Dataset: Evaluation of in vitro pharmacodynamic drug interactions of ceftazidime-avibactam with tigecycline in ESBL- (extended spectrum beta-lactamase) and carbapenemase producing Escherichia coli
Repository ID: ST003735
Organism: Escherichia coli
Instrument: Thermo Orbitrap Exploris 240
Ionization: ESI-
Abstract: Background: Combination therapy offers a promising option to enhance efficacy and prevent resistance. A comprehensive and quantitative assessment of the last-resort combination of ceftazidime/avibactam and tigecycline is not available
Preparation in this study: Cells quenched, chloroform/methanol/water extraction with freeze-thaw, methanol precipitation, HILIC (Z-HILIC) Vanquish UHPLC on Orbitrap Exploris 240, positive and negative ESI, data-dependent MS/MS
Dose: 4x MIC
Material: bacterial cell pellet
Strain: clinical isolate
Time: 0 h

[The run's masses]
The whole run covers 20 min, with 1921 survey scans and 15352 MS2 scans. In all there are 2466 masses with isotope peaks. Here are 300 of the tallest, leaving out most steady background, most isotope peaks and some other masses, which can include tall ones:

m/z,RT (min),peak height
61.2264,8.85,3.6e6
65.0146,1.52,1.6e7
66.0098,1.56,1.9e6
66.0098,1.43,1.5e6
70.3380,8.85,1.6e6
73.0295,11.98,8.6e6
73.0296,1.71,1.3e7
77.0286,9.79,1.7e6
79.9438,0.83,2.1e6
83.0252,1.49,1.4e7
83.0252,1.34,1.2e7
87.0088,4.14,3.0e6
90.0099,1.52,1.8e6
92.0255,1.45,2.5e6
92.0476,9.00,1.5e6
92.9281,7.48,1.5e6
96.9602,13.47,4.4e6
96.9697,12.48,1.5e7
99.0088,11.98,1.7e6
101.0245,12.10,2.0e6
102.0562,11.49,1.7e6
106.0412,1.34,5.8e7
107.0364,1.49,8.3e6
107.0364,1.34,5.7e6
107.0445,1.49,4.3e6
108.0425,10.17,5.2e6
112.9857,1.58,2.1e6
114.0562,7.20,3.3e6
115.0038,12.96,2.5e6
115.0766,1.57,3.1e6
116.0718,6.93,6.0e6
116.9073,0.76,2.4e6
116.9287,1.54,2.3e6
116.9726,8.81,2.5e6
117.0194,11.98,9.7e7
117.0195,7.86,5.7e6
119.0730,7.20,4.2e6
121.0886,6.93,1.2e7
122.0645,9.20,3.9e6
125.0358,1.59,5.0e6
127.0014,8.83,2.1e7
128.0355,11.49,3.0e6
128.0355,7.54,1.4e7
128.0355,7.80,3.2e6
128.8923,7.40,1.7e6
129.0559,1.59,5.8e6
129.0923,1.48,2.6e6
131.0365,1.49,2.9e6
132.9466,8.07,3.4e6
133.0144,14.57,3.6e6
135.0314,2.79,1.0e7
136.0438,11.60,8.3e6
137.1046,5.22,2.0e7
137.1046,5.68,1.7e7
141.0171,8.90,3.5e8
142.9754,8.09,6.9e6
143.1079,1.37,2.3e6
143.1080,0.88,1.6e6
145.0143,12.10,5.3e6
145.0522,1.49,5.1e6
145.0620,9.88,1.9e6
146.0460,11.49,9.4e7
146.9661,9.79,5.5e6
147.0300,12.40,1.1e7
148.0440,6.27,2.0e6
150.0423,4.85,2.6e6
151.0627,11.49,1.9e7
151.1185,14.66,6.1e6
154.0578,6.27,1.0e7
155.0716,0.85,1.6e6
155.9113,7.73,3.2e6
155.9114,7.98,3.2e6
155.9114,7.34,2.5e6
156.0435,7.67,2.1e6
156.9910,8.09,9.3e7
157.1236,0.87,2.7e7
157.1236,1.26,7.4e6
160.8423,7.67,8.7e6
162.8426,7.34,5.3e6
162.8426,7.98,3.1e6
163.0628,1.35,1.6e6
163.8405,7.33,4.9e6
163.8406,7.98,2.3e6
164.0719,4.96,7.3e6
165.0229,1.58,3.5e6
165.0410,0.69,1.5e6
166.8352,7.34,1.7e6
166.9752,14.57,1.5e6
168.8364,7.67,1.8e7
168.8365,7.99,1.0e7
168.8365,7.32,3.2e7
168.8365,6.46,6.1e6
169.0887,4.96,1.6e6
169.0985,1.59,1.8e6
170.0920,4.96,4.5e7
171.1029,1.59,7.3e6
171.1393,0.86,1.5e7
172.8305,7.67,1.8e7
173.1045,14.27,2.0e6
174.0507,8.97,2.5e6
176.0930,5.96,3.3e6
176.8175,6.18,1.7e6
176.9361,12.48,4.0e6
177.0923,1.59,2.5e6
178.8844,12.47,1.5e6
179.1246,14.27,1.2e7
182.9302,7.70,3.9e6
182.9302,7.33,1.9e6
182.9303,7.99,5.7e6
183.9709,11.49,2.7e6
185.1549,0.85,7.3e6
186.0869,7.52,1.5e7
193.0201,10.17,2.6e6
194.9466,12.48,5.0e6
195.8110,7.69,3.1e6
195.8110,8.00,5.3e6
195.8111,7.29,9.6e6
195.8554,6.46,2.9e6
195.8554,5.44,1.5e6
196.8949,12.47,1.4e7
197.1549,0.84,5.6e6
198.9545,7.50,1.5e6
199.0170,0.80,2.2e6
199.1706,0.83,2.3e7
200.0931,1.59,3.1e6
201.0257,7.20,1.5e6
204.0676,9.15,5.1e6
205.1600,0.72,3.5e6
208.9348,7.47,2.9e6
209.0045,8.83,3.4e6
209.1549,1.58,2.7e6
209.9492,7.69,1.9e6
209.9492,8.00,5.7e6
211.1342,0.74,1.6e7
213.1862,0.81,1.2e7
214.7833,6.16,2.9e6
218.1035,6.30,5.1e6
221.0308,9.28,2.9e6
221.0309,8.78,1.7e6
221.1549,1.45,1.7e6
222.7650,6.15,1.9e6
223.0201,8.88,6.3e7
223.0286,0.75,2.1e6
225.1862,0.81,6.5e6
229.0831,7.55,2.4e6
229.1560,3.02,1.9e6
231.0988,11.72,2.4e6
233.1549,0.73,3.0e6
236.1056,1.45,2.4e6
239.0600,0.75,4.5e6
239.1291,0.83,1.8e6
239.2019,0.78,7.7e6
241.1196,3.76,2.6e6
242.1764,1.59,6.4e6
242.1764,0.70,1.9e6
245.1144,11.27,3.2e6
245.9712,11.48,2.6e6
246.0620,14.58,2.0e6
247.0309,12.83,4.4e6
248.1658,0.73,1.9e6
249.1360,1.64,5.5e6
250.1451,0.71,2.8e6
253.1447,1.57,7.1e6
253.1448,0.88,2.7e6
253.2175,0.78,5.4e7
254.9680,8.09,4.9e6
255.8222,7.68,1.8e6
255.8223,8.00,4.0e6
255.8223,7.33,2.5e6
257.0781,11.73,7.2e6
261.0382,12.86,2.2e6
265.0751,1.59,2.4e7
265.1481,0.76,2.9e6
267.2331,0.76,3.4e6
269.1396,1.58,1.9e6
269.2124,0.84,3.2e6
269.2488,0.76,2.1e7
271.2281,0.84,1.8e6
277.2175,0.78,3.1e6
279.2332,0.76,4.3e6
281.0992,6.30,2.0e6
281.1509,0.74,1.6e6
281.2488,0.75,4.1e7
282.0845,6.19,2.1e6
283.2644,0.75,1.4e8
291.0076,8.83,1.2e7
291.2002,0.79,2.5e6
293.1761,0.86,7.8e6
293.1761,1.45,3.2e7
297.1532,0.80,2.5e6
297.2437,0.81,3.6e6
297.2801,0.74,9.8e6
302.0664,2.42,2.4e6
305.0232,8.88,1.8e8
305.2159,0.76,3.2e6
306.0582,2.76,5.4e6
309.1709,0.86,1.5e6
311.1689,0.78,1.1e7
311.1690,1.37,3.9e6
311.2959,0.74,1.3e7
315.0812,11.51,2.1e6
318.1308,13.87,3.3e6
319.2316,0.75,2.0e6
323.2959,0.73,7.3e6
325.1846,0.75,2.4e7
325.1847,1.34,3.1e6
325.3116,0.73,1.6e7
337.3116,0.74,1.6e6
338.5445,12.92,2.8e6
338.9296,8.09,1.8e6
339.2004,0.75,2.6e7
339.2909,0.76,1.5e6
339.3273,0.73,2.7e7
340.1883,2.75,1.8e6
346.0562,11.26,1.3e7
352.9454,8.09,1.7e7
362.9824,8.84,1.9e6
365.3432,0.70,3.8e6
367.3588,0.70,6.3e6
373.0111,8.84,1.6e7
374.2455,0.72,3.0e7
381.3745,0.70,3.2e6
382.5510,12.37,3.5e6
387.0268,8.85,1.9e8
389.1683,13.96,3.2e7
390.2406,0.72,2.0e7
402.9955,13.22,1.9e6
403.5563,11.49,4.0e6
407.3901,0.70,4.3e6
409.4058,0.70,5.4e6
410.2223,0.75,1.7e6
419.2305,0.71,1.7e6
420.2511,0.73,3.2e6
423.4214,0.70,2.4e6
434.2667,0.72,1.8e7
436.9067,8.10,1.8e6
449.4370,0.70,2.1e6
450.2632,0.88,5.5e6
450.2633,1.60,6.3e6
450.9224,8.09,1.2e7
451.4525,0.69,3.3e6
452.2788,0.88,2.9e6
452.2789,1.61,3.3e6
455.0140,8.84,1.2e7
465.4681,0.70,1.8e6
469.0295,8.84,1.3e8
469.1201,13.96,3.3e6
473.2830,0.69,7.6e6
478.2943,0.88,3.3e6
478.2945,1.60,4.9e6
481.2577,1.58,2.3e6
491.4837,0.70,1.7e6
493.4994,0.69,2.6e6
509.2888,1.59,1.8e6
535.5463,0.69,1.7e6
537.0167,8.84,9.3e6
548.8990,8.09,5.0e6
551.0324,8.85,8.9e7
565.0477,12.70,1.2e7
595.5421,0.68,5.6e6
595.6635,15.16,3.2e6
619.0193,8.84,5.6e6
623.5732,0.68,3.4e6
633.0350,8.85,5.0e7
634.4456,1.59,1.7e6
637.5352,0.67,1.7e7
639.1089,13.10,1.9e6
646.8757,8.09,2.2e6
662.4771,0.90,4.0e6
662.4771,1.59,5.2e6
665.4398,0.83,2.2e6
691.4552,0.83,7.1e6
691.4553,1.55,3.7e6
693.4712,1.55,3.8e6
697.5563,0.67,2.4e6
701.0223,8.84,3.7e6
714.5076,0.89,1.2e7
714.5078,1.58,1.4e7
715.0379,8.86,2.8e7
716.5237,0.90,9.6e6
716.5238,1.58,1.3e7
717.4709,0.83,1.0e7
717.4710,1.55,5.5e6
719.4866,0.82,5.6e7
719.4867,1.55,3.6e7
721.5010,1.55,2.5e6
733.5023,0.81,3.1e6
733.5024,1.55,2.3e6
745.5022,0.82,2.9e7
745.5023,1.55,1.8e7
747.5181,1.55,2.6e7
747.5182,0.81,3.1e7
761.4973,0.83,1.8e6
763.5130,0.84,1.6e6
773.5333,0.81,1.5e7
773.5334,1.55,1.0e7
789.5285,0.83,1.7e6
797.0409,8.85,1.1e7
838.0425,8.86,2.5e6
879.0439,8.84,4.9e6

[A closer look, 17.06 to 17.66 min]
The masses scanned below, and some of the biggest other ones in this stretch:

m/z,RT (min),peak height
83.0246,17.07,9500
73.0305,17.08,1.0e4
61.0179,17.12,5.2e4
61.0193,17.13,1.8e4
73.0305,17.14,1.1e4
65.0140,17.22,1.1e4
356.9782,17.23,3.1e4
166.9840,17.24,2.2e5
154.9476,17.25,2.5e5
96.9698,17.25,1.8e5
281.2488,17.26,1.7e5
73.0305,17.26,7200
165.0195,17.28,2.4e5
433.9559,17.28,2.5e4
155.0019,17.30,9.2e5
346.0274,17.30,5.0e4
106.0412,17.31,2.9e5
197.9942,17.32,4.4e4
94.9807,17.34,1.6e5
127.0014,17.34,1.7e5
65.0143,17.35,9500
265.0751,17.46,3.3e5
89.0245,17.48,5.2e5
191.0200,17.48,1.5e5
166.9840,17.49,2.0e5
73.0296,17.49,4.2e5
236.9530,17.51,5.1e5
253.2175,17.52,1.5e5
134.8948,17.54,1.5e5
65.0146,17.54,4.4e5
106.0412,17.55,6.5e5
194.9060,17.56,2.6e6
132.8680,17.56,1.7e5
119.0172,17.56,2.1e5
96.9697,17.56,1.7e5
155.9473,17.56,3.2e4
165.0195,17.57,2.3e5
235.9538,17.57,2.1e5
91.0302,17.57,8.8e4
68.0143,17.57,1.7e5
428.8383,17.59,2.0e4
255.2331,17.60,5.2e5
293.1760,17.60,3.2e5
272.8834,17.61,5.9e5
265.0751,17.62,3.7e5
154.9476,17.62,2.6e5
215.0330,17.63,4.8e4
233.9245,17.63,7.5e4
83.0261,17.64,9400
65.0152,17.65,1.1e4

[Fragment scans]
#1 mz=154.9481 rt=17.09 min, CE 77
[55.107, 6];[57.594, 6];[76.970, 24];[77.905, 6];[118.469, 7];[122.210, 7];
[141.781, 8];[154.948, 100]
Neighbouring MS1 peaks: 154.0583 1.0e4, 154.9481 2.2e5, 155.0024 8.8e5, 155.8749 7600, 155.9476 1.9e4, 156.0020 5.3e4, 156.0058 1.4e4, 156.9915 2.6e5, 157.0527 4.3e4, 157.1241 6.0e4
Composition C2H3O4S2-; not identified further. A better scan would help confirm this. The spectrum may be mixed.

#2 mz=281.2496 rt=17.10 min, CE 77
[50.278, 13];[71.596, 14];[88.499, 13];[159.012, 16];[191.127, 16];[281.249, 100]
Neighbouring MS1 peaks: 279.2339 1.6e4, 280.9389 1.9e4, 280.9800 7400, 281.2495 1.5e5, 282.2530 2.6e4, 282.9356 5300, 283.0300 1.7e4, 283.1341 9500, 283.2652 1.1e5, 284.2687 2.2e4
Composition C18H33O2-; not identified further. A better scan would help confirm this.

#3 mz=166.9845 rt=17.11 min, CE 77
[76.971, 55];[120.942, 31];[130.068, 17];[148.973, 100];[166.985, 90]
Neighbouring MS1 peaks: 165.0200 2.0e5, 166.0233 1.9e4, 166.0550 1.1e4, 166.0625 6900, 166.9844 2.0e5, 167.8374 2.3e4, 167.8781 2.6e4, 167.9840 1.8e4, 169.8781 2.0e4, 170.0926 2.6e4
Likely inorganic or metal-containing ion. Estimated probability 0.80.

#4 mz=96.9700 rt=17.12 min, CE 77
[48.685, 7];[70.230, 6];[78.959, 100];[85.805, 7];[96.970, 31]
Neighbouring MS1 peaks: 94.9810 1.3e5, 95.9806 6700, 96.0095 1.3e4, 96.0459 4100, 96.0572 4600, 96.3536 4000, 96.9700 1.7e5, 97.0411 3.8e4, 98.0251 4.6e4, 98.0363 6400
Tentative composition CH2ClO3-. A better scan would help confirm this. Estimated probability 0.88.
Peaks:
- 96.970: precursor
- 78.959: CClO2- loss of H2O
Ranked candidates for CH3ClO3 [M-H]-:
- 0.22 chloromethanetriol, OC(O)(O)Cl
- 0.78 something else

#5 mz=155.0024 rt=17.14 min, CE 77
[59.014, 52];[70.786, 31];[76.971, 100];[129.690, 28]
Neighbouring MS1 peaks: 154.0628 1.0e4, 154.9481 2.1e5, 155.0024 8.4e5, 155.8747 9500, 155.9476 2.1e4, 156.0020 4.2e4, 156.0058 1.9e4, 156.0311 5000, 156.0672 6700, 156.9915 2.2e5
Tentative composition C3H7O5S-. Estimated probability 0.72.
Peaks:
- 76.971: CHO2S- loss of C2H6O3
- 59.014: C2H3O2- loss of CH4O3S
Ranked candidates:
- 0.06 LLQ, O=S(=O)(O)CC(O)CO as [M-H]-
- 0.04 methyl hydroxymethanesulfinate, COS(=O)CO as [M+HCOO]-
- 0.04 1,2,3-trihydroxypropane-1-sulfinic acid, O=S(O)C(O)C(O)CO as [M-H]-
- 0.86 something else

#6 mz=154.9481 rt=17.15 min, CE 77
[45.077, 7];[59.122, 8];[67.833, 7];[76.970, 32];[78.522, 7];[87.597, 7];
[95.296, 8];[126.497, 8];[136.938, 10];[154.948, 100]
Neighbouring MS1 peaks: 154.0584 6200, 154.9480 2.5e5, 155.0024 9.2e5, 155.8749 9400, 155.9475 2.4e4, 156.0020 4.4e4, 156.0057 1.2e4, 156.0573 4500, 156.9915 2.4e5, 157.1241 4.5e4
Tentative composition C2H3O4S2-. The spectrum may be mixed.

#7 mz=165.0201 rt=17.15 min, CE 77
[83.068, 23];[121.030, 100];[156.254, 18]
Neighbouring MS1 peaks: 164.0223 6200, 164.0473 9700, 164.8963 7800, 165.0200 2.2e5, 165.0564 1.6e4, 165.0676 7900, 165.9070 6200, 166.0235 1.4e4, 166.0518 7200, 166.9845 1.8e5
Tentative composition C8H5O4-. Estimated probability 0.78.
Peaks:
- 121.030: C7H5O2- loss of CO2

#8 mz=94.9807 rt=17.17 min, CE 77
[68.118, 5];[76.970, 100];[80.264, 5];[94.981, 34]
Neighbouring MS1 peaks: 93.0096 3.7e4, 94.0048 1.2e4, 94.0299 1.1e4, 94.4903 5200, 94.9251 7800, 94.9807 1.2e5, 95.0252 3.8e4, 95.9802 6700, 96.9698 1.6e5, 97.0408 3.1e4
Composition CH3O3S-; not identified further. A better scan would help confirm this. Estimated probability 0.90.
Peaks:
- 94.981: precursor
- 76.970: CHO2S- loss of H2O
Ranked candidates for CH4O3S [M-H]-:
- 0.23 Methanesulfonic acid, CS(=O)(=O)O
- 0.03 C=S(=O)(O)O
- 0.74 something else

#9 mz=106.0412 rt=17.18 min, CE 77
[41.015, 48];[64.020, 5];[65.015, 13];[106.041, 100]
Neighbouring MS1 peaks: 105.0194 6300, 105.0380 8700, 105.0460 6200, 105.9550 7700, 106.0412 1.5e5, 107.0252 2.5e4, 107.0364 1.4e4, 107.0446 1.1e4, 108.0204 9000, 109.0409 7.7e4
Ion C5H4N3-, likely [M-H]- of C5H5N3; structure open. Estimated probability 0.90.
Peaks:
- 106.041: precursor
- 65.015: C3HN2- loss of C2H3N
- 64.020: C4H2N- loss of CH2N2
Ranked candidates for C5H5N3 [M-H]-:
- 0.10 5-ethynyl-1H-imidazol-2-amine, C#Cc1cnc(N)[nH]1
- 0.04 CC(CC#N)=NC#N (in silico)
- 0.86 something else

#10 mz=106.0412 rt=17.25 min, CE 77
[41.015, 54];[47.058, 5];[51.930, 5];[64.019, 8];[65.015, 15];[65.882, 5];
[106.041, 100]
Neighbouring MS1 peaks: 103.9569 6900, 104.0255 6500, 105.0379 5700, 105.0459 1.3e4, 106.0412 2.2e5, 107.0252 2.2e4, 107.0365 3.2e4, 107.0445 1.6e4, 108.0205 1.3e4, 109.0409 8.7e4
Ion C5H4N3-, likely [M-H]- of C5H5N3; structure open. Estimated probability 0.89.
Peaks:
- 106.041: precursor
- 65.015: C3HN2- loss of C2H3N
- 64.019: C4H2N- loss of CH2N2
Ranked candidates for C5H5N3 [M-H]-:
- 0.10 5-ethynyl-1H-imidazol-2-amine, C#Cc1cnc(N)[nH]1
- 0.04 CC(CC#N)=NC#N (in silico)
- 0.86 something else

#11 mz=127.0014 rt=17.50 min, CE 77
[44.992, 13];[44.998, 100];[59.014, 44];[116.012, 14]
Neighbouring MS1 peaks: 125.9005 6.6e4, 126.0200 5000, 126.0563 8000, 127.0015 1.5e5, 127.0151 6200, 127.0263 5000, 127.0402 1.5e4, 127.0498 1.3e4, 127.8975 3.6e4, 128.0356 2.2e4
Probably not a sample metabolite as such: salt cluster ion, C3H4O4Na-. Estimated probability 0.97.

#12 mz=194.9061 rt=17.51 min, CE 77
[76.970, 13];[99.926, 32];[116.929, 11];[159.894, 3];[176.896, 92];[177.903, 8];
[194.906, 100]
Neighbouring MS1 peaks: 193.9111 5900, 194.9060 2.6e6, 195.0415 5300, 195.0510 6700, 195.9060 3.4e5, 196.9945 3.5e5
Likely inorganic or metal-containing ion. Estimated probability 0.80.

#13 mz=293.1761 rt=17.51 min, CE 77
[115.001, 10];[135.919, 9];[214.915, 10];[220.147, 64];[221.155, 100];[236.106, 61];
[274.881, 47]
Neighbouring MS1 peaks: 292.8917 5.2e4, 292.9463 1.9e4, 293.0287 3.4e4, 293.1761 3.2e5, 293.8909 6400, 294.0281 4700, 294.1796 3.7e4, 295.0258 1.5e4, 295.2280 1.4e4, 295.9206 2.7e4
Candidate ion formulas, none certain: C17H25O4- 0.83.

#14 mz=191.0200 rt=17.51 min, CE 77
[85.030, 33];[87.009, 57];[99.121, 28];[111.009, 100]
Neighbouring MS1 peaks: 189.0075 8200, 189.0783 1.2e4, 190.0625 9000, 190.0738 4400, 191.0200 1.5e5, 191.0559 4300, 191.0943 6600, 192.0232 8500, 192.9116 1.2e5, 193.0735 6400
Likely Citric acid, O=C(O)CC(O)(CC(=O)O)C(=O)O or a close isomer (C6H8O7, [M-H]-). Estimated probability 0.85.
Peaks:
- 111.009: C5H3O3- loss of CH4O4
- 87.009: C3H3O3-
- 85.030: C4H5O2-
Ranked candidates for C6H8O7 [M-H]-:
- 0.48 Citric acid, O=C(O)CC(O)(CC(=O)O)C(=O)O
- 0.08 2-(dioxiran-3-ylmethyl)-2-hydroxybutanedioic acid, O=C(O)CC(O)(CC1OO1)C(=O)O
- 0.44 something else

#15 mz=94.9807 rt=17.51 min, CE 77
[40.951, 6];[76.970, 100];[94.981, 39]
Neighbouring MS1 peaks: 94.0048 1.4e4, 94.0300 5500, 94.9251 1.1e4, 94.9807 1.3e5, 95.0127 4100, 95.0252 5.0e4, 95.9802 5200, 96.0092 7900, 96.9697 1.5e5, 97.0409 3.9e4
Ion CH3O3S-, likely [M-H]- of CH4O3S; structure open. A better scan would help confirm this. Estimated probability 0.78.
Peaks:
- 94.981: precursor
- 76.970: CHO2S- loss of H2O
Ranked candidates for CH4O3S [M-H]-:
- 0.29 Methanesulfonic acid, CS(=O)(=O)O
- 0.05 C=S(=O)(O)O
- 0.03 hydroxymethanesulfinic acid, O=S(O)CO
- 0.63 something else

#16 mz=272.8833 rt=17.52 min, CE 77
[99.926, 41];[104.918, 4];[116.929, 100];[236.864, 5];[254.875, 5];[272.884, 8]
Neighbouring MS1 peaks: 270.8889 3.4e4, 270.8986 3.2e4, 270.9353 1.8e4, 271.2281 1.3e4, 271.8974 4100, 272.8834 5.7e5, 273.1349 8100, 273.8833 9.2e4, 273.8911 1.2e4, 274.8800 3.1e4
Likely inorganic or metal-containing ion. A better scan would help confirm this. Estimated probability 0.78.

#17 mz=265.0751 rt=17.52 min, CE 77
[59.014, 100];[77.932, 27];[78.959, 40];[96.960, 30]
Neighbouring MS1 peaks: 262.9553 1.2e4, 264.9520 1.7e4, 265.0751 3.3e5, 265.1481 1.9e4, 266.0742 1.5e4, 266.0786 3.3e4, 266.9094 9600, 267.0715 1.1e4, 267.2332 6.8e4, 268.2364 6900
Tentative composition C10H17O6S-. Estimated probability 0.79.
Peaks:
- 96.960: HO4S-
- 59.014: C2H3O2-

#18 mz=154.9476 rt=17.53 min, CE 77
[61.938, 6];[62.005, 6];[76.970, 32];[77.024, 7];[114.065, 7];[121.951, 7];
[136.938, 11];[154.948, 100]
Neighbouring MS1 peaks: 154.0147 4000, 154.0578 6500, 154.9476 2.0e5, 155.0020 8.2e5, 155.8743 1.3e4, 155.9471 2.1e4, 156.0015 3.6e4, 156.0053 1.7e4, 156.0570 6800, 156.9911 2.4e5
Likely inorganic or metal-containing ion. Estimated probability 0.65. The spectrum may be mixed.

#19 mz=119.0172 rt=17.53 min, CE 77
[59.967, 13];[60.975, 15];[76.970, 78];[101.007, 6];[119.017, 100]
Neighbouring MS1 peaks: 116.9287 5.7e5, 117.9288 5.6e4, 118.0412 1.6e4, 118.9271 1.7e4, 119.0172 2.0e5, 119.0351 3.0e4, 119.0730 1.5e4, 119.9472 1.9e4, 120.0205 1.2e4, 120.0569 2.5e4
Tentative composition C4H7O2S-. Estimated probability 0.51.
Peaks:
- 119.017: precursor
- 101.007: C4H5OS- loss of H2O
- 76.970: CHO2S- loss of C3H6
- 60.975: CHOS- loss of C3H6O

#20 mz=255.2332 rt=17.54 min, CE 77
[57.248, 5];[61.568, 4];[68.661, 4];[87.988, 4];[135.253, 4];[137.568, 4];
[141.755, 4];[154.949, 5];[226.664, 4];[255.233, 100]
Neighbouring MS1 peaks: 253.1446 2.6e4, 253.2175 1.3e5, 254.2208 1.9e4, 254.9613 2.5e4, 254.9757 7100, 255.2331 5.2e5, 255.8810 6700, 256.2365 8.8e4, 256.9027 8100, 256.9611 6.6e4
Composition C16H31O2-; not identified further. A better scan would help confirm this.

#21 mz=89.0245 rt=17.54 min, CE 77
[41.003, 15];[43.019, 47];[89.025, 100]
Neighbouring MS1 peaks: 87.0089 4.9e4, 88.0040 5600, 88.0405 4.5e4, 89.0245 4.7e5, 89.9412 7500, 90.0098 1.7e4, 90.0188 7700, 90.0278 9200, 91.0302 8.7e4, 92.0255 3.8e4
Composition C3H5O3-; not identified further. Estimated probability 1.00.
Peaks:
- 89.025: precursor
- 43.019: C2H3O- loss of CH2O2
- 41.003: C2HO- loss of CH4O2

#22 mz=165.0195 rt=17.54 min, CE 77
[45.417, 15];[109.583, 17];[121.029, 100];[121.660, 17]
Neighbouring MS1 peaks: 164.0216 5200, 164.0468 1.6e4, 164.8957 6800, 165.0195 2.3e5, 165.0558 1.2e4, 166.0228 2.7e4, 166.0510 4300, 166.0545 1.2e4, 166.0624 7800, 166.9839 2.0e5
Ion C8H5O4-, likely [M-H]- of C8H6O4; structure open. A better scan would help confirm this. Estimated probability 0.86.
Peaks:
- 121.029: C7H5O2- loss of CO2

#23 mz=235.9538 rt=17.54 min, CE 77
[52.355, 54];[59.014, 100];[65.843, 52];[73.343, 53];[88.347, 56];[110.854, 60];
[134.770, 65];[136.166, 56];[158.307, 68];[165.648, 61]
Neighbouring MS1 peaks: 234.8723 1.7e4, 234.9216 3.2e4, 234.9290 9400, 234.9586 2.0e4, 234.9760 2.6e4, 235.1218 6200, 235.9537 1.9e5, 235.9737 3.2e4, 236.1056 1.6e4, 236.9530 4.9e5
Likely inorganic or metal-containing ion. A better scan would help confirm this. Estimated probability 0.78.

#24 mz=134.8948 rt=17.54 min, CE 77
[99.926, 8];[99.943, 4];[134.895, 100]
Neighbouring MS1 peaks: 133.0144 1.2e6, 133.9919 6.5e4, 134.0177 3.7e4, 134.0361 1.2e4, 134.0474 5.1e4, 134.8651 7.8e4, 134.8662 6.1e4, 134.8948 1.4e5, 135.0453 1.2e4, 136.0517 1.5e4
Likely inorganic or metal-containing ion. A better scan would help confirm this. Estimated probability 0.78. The spectrum may be mixed.

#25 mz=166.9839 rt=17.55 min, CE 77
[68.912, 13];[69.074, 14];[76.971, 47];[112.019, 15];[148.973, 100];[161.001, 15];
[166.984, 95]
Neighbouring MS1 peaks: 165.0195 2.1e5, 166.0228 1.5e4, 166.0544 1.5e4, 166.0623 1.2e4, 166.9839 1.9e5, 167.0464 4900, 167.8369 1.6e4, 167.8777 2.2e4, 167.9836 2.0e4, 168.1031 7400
Likely inorganic or metal-containing ion. Estimated probability 0.65.

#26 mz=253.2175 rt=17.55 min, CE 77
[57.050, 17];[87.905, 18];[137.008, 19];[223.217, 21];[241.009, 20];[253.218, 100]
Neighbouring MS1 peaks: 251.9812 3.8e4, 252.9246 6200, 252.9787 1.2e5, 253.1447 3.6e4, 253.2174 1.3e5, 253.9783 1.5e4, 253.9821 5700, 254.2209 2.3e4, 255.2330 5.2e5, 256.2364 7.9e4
Composition C16H29O2-; not identified further. The spectrum may be mixed.

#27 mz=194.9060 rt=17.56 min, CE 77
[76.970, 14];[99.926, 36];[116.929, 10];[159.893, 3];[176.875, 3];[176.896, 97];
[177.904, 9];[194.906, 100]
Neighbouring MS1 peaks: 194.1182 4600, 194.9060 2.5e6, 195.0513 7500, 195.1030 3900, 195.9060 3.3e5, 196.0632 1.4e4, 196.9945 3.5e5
Likely inorganic or metal-containing ion. Estimated probability 0.80.

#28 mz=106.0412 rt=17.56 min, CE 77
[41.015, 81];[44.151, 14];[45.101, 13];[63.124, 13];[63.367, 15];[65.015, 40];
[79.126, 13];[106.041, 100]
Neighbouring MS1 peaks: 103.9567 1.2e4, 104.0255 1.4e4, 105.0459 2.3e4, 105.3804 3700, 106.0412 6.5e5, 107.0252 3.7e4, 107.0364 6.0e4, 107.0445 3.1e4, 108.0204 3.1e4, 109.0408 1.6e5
Ion C5H4N3-, likely [M-H]- of C5H5N3; structure open. Estimated probability 0.89.
Peaks:
- 106.041: precursor
- 65.015: C3HN2- loss of C2H3N
Ranked candidates for C5H5N3 [M-H]-:
- 0.10 5-ethynyl-1H-imidazol-2-amine, C#Cc1cnc(N)[nH]1
- 0.04 CC(CC#N)=NC#N (in silico)
- 0.86 something else

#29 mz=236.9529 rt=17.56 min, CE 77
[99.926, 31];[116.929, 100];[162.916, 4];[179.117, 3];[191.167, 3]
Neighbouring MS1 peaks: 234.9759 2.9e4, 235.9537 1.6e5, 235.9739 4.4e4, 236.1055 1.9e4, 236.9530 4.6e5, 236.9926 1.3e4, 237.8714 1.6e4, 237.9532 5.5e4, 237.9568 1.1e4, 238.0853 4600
Likely metal adduct ion. Estimated probability 0.53.

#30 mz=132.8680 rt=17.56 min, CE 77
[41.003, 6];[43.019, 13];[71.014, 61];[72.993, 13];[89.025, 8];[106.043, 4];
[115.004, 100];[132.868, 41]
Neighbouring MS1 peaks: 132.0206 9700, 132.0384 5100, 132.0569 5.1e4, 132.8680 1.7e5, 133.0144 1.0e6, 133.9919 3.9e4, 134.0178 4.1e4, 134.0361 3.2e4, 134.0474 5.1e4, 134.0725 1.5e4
No annotation. The spectrum may be mixed.

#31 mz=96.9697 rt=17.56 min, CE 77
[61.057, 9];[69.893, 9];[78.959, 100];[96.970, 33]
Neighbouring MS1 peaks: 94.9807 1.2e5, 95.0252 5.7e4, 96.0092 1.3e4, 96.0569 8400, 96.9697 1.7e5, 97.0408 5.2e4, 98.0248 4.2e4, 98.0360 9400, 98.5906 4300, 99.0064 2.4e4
Tentative composition CH2ClO3-. A better scan would help confirm this. Estimated probability 0.89.
Peaks:
- 96.970: precursor
- 78.959: CClO2- loss of H2O
Ranked candidates for CH3ClO3 [M-H]-:
- 0.22 chloromethanetriol, OC(O)(O)Cl
- 0.78 something else

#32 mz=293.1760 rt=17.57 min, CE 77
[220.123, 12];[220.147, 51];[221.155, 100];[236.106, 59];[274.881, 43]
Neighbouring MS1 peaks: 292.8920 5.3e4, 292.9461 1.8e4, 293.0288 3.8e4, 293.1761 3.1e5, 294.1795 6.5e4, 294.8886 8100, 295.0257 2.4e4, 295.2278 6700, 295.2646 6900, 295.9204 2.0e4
Ion C17H25O4-, likely [M-H]- of C17H26O4; structure open. Estimated probability 0.71.
Peaks:
- 236.106: C13H16O4-•
- 221.155: C14H21O2- loss of C3H4O2
- 220.147: C14H20O2-•
Ranked candidates for C17H26O4 [M-H]-:
- 0.14 Embelin, CCCCCCCC=CCCc1c(O)c(O)cc(O)c1O
- 0.86 something else

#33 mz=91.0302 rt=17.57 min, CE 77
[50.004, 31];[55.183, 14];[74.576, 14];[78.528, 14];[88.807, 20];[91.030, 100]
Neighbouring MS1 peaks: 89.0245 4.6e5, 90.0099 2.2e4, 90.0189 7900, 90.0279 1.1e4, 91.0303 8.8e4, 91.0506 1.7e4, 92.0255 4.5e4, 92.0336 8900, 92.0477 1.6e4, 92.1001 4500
Composition C5H3N2-; not identified further. A better scan would help confirm this.

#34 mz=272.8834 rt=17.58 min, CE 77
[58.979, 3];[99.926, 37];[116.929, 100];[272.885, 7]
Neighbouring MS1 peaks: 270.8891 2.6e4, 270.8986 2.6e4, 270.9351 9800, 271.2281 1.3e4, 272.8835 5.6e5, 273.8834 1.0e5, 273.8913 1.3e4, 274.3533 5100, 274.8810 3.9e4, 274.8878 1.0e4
Likely inorganic or metal-containing ion. A better scan would help confirm this. Estimated probability 0.78.

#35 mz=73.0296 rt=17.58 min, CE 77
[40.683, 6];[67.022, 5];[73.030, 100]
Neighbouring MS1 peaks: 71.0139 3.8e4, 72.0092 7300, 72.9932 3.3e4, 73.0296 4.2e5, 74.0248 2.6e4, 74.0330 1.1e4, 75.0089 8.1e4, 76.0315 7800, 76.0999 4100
Composition C3H5O2-; not identified further. A better scan would help confirm this.

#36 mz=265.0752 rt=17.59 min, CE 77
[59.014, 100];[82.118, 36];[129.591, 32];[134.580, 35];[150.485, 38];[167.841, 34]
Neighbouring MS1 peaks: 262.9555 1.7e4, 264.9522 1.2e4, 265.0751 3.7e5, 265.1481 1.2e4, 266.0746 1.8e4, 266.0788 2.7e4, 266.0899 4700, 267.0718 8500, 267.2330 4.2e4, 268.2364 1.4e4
Tentative composition C10H17O6S-. Some main peaks are unassigned, so the spectrum may be mixed.

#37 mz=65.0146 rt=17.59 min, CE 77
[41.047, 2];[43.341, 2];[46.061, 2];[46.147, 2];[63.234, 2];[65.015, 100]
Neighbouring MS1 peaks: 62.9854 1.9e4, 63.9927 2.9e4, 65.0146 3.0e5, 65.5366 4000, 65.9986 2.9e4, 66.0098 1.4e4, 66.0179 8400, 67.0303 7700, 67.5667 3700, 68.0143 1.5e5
Tentative composition C3HN2-. A better scan would help confirm this.

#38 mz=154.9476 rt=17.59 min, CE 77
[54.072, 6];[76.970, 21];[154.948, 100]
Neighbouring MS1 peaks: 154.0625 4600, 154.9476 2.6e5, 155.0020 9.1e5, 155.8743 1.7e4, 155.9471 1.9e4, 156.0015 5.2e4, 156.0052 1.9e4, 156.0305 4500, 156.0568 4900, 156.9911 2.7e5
Composition C2H3O4S2-; not identified further. A better scan would help confirm this. Estimated probability 0.92. The spectrum may be mixed.
Peaks:
- 154.948: precursor
- 76.970: CHO2S- loss of CH2O2S

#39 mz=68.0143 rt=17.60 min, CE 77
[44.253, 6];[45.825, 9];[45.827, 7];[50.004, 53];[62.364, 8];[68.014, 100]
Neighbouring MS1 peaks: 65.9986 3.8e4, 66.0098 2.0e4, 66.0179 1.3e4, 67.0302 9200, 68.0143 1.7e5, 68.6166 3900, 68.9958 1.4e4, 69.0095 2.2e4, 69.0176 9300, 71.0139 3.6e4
Ion C3H2NO-, likely [M-H]- of C3H3NO; structure open. A better scan would help confirm this. Estimated probability 0.85.
Peaks:
- 68.014: precursor
- 50.004: C3N- loss of H2O

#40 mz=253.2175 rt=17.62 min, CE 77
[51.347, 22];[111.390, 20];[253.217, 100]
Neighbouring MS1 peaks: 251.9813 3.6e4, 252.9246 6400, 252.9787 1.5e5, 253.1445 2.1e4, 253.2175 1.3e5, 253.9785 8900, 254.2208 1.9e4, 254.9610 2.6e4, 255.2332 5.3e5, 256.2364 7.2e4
Composition C16H29O2-; not identified further. A better scan would help confirm this. The spectrum may be mixed.

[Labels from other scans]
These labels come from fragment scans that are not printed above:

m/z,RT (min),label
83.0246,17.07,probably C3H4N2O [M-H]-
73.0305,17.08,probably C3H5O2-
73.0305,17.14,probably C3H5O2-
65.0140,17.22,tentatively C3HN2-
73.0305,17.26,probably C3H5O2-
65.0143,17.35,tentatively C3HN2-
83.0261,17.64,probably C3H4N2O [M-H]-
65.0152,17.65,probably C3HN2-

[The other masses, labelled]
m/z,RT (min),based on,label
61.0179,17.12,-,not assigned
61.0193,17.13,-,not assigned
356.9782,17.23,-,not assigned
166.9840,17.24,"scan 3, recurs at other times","probably an inorganic or metal-containing ion (perhaps background, or a peak's tail)"
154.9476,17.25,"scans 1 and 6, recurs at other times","probably C2H3O4S2- (the spectrum may be mixed) (perhaps background, or a peak's tail)"
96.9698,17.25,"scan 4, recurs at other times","tentatively CH2ClO3- (perhaps background, or a peak's tail)"
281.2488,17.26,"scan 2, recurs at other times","probably C18H33O2- (perhaps background, or a peak's tail)"
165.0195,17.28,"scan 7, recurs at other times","tentatively C8H5O4- (perhaps background, or a peak's tail)"
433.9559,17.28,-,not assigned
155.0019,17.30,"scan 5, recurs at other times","tentatively C3H7O5S- (perhaps background, or a peak's tail)"
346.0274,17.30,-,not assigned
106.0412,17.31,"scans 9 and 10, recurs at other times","probably C5H5N3 [M-H]- (perhaps background, or a peak's tail)"
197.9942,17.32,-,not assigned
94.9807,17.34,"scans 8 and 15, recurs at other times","probably CH4O3S [M-H]- (perhaps background, or a peak's tail)"
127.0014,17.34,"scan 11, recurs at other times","probably a salt cluster ion (perhaps background, or a peak's tail)"
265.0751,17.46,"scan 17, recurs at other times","tentatively C10H17O6S- (perhaps background, or a peak's tail)"
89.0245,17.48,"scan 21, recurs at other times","C3H5O3- (perhaps background, or a peak's tail)"
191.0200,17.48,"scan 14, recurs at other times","likely Citric acid or an isomer, C6H8O7 [M-H]- (perhaps background, or a peak's tail)"
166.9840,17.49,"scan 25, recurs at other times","probably an inorganic or metal-containing ion (perhaps background, or a peak's tail)"
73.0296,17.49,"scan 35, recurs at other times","probably C3H5O2- (perhaps background, or a peak's tail)"
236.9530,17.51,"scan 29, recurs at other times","probably a metal adduct ion (perhaps background, or a peak's tail)"
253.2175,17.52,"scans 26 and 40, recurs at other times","probably C16H29O2- (the spectrum may be mixed) (perhaps background, or a peak's tail)"
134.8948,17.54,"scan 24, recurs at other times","probably an inorganic or metal-containing ion (perhaps background, or a peak's tail)"
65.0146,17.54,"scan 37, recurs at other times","tentatively C3HN2- (perhaps background, or a peak's tail)"
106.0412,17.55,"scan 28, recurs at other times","probably C5H5N3 [M-H]- (perhaps background, or a peak's tail)"
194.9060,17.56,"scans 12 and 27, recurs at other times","probably an inorganic or metal-containing ion (perhaps background, or a peak's tail)"
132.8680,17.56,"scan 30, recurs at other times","not assigned (perhaps background, or a peak's tail)"
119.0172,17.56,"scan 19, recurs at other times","tentatively C4H7O2S- (perhaps background, or a peak's tail)"
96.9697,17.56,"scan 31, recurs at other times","tentatively CH2ClO3- (perhaps background, or a peak's tail)"
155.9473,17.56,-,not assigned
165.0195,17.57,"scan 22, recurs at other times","probably C8H6O4 [M-H]- (perhaps background, or a peak's tail)"
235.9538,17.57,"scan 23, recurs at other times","probably an inorganic or metal-containing ion (perhaps background, or a peak's tail)"
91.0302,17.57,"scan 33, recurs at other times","probably C5H3N2- (perhaps background, or a peak's tail)"
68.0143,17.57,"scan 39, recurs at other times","probably C3H3NO [M-H]- (perhaps background, or a peak's tail)"
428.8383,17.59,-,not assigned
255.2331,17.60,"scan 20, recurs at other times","probably C16H31O2- (perhaps background, or a peak's tail)"
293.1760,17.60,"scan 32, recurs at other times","probably C17H26O4 [M-H]- (perhaps background, or a peak's tail)"
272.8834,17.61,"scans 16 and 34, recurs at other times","probably an inorganic or metal-containing ion (perhaps background, or a peak's tail)"
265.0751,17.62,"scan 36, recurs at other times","tentatively C10H17O6S- (the spectrum may be mixed) (perhaps background, or a peak's tail)"
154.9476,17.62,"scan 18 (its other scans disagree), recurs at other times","probably an inorganic or metal-containing ion (perhaps background, or a peak's tail)"
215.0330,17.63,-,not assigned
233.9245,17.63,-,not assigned